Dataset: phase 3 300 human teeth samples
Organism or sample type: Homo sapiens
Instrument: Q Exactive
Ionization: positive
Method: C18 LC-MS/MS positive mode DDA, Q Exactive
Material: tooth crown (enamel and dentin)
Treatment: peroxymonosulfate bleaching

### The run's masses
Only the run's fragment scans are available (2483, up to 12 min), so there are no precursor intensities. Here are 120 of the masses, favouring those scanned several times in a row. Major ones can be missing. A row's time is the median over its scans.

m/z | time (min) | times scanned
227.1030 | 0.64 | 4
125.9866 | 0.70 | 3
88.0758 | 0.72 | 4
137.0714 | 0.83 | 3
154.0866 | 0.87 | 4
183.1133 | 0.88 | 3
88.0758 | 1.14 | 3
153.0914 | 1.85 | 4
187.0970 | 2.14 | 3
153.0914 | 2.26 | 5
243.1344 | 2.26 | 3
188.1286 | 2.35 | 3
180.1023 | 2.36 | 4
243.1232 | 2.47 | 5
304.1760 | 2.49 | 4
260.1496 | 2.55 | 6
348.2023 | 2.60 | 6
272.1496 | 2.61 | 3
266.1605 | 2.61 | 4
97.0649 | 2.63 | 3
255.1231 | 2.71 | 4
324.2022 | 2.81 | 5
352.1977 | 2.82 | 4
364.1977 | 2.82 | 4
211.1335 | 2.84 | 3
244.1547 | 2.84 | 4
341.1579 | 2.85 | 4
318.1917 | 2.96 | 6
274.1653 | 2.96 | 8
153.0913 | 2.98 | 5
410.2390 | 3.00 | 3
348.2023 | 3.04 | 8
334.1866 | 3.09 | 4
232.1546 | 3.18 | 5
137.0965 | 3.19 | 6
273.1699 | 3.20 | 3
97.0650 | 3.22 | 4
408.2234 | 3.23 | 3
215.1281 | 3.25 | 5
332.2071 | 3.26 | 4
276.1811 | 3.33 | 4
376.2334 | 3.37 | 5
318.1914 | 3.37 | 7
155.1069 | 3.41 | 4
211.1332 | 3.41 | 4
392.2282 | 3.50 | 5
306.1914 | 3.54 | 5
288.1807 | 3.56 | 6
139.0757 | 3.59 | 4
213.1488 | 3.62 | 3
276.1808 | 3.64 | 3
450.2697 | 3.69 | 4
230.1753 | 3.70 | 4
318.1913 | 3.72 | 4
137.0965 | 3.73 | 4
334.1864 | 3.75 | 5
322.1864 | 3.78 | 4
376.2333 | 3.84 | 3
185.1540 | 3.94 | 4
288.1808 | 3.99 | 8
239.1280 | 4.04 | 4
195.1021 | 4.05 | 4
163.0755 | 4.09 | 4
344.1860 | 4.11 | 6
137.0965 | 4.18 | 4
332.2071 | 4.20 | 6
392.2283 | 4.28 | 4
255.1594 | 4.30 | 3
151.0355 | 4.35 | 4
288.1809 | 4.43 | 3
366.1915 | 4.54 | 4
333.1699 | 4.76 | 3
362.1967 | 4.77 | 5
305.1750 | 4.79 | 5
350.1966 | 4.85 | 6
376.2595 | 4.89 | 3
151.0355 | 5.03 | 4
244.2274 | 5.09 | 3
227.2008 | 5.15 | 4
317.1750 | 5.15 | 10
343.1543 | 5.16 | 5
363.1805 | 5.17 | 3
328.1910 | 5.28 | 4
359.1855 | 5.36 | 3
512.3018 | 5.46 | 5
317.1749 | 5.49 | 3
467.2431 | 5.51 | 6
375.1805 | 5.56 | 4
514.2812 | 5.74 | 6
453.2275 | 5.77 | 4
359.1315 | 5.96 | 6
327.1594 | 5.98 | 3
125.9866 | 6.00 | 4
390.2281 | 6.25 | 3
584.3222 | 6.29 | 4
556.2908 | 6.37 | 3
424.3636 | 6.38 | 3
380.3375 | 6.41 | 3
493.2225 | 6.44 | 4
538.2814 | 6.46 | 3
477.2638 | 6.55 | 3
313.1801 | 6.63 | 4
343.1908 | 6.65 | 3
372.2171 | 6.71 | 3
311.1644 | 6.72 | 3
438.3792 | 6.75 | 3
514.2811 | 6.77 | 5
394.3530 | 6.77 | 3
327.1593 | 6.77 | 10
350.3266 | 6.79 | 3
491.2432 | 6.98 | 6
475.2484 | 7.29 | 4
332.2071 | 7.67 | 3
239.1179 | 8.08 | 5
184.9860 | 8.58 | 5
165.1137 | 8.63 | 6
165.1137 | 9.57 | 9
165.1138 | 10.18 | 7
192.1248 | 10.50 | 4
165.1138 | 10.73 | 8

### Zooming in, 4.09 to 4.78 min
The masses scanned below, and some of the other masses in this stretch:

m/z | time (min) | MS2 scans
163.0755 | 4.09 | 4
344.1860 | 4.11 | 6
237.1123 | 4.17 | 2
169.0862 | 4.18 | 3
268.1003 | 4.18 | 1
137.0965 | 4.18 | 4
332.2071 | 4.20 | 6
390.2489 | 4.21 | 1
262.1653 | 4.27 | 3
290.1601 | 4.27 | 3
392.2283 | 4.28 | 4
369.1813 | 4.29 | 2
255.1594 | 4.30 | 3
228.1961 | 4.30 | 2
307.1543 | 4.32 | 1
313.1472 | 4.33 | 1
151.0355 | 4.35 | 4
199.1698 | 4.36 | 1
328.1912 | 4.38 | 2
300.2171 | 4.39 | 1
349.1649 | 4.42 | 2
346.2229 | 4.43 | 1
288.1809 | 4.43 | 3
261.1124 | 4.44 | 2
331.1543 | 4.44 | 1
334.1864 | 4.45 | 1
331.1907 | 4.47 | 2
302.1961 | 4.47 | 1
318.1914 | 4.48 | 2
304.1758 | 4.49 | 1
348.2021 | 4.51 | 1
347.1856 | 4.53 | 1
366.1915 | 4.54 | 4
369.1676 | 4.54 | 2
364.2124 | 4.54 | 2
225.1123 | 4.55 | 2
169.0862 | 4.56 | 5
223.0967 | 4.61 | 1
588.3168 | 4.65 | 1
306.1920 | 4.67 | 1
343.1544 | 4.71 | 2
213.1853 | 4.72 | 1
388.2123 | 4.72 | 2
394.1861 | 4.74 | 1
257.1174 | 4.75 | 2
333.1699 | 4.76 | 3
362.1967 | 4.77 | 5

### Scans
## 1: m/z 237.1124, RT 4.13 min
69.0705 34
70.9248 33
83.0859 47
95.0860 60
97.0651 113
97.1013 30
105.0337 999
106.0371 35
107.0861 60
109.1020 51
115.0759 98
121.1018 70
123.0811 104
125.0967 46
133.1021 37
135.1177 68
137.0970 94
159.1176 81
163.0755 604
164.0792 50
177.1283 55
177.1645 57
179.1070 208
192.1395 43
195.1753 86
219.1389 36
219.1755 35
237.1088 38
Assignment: Fragments: 179.1070 C11H15O2+, 163.0755 C10H11O2+, 105.0337 C7H5O+, 97.0651 C6H9O+. Likely formula C13H16O4 ([M+H]+, ion C13H17O4+). (p = 0.88) Class: Benzene and substituted derivatives.

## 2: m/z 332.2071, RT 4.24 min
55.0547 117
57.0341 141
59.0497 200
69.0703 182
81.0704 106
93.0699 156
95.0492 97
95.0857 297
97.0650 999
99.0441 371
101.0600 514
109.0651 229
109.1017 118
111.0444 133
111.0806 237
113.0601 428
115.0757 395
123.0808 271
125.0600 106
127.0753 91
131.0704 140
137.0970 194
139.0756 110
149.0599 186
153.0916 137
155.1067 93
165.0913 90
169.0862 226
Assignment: Assigned product ions: 115.0757 C6H11O2+, 113.0601 C6H9O2+, 101.0600 C5H9O2+, 99.0441 C5H7O2+, 97.0650 C6H9O+, 95.0857 C7H11+. The ion is C16H30NO6+. (p = 0.97)

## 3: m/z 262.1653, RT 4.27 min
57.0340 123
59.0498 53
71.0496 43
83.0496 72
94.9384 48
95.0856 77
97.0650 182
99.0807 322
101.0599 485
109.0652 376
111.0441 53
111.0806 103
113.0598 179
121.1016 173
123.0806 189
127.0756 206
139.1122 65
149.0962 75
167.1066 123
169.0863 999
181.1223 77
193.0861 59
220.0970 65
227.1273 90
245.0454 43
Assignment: Assigned product ions: 169.0863 C9H13O3+, 101.0599 C5H9O2+. Likely formula C12H20O5 ([M+NH4]+, ion C12H24NO5+). (p = 0.95)

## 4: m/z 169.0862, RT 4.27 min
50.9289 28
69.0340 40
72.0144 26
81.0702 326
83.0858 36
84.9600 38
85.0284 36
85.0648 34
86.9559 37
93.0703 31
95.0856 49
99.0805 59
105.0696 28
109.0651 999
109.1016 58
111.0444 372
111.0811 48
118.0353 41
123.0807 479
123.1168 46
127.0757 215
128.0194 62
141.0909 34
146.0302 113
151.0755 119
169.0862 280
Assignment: Fragments: 127.0757 C7H11O2+, 111.0444 C6H7O2+, 109.0651 C7H9O+, 81.0702 C6H9+. The ion is C9H13O3+. (p = 1.00)

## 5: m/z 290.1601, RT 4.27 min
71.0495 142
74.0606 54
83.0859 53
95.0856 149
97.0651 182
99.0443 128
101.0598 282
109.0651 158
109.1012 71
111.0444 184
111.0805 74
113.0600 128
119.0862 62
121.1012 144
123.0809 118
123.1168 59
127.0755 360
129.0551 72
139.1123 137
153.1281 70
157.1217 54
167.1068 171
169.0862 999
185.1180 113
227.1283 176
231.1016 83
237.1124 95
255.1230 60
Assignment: Likely formula C13H20O6 ([M+NH4]+, ion C13H24NO6+). (p = 0.92)

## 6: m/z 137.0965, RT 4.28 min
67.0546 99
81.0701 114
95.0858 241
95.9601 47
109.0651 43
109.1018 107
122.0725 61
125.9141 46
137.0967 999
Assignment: The ion is C9H13O+. (p = 1.00)

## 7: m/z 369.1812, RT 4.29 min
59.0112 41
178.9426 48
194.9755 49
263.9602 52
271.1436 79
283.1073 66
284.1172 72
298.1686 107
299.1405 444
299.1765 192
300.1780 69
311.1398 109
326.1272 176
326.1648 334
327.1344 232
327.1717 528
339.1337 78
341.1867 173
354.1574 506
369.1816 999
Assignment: Likely formula C21H24N2O4 ([M+H]+, ion C21H25N2O4+). (p = 0.97)

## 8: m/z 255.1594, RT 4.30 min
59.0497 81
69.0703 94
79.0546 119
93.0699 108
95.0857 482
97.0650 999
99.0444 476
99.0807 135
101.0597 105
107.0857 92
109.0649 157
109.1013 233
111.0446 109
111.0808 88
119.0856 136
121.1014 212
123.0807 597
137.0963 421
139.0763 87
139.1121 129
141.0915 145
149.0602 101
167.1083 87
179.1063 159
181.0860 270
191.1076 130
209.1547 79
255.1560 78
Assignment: The ion is C14H23O4+. (p = 1.00)

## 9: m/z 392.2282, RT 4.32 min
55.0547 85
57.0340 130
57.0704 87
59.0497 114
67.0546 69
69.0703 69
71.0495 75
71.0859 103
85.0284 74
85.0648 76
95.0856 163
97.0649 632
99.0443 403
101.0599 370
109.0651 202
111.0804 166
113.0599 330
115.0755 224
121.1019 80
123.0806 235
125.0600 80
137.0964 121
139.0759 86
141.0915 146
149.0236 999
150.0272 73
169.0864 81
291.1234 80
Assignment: Likely formula C18H30O8 ([M+NH4]+, ion C18H34NO8+). (p = 0.96)

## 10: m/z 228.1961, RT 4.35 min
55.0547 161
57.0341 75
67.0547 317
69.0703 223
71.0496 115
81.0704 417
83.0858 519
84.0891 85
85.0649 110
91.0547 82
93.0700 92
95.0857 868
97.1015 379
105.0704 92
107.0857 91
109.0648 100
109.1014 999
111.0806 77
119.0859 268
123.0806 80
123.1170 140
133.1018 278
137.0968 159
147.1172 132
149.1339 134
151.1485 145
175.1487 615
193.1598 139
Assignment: The ion is C13H26NO2+. (p = 1.00) Class: Fatty Acyls.

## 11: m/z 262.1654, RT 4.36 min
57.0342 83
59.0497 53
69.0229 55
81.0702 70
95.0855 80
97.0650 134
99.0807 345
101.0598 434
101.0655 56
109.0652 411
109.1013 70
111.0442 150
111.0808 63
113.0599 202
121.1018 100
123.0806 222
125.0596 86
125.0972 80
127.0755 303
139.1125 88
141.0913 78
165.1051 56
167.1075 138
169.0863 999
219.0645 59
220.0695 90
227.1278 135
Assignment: Likely formula C12H20O5 ([M+NH4]+, ion C12H24NO5+). (p = 0.96)

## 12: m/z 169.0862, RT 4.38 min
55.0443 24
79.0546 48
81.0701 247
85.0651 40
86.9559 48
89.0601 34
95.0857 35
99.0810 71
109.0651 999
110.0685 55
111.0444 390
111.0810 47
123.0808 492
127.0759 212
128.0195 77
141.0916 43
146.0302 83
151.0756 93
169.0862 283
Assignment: The ion is C9H13O3+. (p = 1.00)

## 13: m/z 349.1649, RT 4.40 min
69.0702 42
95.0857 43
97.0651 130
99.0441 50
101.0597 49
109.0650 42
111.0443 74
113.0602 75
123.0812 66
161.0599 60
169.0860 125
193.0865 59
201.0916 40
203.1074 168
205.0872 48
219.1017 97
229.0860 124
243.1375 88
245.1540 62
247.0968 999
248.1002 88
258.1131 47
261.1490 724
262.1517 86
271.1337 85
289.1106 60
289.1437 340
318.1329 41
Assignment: Likely formula C19H24O6 ([M+H]+, ion C19H25O6+). (p = 0.97)

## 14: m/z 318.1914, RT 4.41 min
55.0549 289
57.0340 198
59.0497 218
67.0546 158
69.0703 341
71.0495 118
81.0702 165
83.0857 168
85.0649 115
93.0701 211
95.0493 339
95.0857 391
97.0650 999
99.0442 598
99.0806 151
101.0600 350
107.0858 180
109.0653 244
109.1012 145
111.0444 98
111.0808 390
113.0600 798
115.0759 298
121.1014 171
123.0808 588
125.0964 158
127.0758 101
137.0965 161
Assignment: The ion is C15H28NO6+. (p = 0.96)

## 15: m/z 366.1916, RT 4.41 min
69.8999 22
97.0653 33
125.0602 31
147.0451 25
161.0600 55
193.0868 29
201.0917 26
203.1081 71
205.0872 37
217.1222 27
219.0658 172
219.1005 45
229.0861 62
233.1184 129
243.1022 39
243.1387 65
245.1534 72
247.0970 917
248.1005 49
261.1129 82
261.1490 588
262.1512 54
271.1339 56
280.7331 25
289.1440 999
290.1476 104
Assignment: Likely formula C19H24O6 ([M+NH4]+, ion C19H28NO6+). (p = 0.95)

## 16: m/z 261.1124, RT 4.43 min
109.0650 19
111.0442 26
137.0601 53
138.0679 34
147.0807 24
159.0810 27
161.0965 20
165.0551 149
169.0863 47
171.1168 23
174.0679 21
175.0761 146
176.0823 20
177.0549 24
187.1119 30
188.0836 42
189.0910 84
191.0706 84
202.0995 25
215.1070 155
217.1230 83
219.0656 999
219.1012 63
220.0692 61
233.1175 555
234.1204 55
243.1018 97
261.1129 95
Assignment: The ion is C15H17O4+. (p = 1.00)

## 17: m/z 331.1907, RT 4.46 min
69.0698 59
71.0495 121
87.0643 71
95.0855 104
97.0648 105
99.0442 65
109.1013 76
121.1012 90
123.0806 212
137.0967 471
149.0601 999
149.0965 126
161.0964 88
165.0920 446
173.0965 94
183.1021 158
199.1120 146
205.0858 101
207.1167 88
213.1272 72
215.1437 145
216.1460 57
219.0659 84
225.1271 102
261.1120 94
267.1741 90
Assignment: The ion is C20H27O4+. (p = 1.00)

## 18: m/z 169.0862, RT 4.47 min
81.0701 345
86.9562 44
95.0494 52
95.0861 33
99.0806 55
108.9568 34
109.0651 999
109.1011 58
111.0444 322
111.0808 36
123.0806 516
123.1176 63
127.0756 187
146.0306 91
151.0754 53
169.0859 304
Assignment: The ion is C9H13O3+. (p = 1.00)

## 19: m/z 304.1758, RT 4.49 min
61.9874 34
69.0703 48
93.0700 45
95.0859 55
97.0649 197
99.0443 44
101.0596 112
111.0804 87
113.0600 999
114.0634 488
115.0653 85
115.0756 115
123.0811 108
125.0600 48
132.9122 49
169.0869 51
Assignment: Likely formula C14H22O6 ([M+NH4]+, ion C14H26NO6+). (p = 0.92).
Possible structures for C14H22O6 [M+NH4]+ (probability):
- OC12CC3OCCCC3OC1(O)CC1OCCCC1O2, p=0.26
- C=C(C)C(=O)OCCOCCOCCOC(=O)C(=C)C, p=0.03
- something else, p=0.71

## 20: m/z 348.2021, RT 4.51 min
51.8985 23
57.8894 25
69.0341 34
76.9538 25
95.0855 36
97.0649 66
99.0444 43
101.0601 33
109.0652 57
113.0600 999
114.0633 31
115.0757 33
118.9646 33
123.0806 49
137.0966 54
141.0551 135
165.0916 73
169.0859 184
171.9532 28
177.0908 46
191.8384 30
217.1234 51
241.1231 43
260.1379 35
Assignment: Assigned ions: 169.0859 C9H13O3+, 165.0916 C10H13O2+, 141.0551 C7H9O3+, 113.0600 C6H9O2+, 109.0652 C7H9O+, 97.0649 C6H9O+. Likely Tetraethylene glycol dimethacrylate, C=C(C)C(=O)OCCOCCOCCOCCOC(=O)C(=C)C (C16H26O7, [M+NH4]+). (p = 0.72).
Possible structures for C16H26O7 [M+NH4]+ (probability):
- Tetraethylene glycol dimethacrylate, C=C(C)C(=O)OCCOCCOCCOCCOC(=O)C(=C)C, p=0.72
- something else, p=0.28

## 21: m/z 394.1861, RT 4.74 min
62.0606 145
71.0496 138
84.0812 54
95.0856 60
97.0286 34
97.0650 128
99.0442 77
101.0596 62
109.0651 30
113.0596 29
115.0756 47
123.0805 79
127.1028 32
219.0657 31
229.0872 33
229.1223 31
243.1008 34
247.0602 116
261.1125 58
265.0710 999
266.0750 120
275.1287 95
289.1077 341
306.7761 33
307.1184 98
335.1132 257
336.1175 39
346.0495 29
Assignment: Neutral losses: C3H9N to 335.1132. Ion formula probably C20H28NO7+. (p = 0.69)

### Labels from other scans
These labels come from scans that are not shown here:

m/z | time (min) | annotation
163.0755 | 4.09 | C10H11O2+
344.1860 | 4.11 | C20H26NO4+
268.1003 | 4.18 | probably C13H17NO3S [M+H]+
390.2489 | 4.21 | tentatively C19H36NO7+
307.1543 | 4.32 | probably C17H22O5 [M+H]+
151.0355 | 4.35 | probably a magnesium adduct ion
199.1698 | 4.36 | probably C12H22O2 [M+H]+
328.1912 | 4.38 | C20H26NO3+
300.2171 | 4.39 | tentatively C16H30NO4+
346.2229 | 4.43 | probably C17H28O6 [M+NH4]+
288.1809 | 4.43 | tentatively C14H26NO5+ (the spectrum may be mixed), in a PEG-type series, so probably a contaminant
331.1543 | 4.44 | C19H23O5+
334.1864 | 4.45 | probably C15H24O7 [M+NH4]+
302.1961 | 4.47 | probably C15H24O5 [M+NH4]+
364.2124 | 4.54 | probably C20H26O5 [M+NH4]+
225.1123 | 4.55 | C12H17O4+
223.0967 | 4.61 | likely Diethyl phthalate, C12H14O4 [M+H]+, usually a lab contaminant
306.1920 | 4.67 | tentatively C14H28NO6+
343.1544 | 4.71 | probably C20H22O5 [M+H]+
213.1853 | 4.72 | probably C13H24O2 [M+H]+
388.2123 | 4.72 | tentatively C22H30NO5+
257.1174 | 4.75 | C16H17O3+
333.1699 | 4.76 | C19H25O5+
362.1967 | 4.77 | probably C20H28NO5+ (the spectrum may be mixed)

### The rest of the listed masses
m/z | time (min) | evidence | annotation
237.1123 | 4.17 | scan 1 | probably C13H16O4 [M+H]+
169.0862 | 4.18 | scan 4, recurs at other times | C9H13O3+ (perhaps background, or a peak's tail)
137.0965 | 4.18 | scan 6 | C9H13O+
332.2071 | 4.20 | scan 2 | C16H30NO6+, in a PEG-type series, so probably a contaminant
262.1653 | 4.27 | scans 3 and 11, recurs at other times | probably C12H20O5 [M+NH4]+ (perhaps background, or a peak's tail)
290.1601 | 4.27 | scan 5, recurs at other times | probably C13H20O6 [M+NH4]+ (perhaps background, or a peak's tail)
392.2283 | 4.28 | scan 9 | probably C18H30O8 [M+NH4]+
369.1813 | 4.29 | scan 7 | probably C21H24N2O4 [M+H]+
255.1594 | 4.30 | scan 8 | C14H23O4+
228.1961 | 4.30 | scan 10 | C13H26NO2+
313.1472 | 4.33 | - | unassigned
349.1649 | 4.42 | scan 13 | probably C19H24O6 [M+H]+
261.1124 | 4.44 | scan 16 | C15H17O4+
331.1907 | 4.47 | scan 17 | C20H27O4+
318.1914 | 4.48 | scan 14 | C15H28NO6+
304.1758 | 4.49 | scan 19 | probably C14H22O6 [M+NH4]+
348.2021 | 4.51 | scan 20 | likely Tetraethylene glycol dimethacrylate, C16H26O7 [M+NH4]+, usually a lab contaminant
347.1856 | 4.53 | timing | probably [M+H]+ of the molecule that gives 364.2124 (C20H26O5)
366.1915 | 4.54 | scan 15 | probably C19H24O6 [M+NH4]+
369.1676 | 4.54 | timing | probably [M+Na]+ of the molecule that gives 364.2124 (C20H26O5)
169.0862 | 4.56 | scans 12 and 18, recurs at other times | C9H13O3+ (perhaps background, or a peak's tail)
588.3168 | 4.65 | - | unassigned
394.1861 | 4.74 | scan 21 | tentatively C20H28NO7+

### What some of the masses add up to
- At 4.54 min, 3 masses probably come from one molecule, C20H26O5: 364.2124 [M+NH4]+, 347.1856 [M+H]+ and 369.1676 [M+Na]+.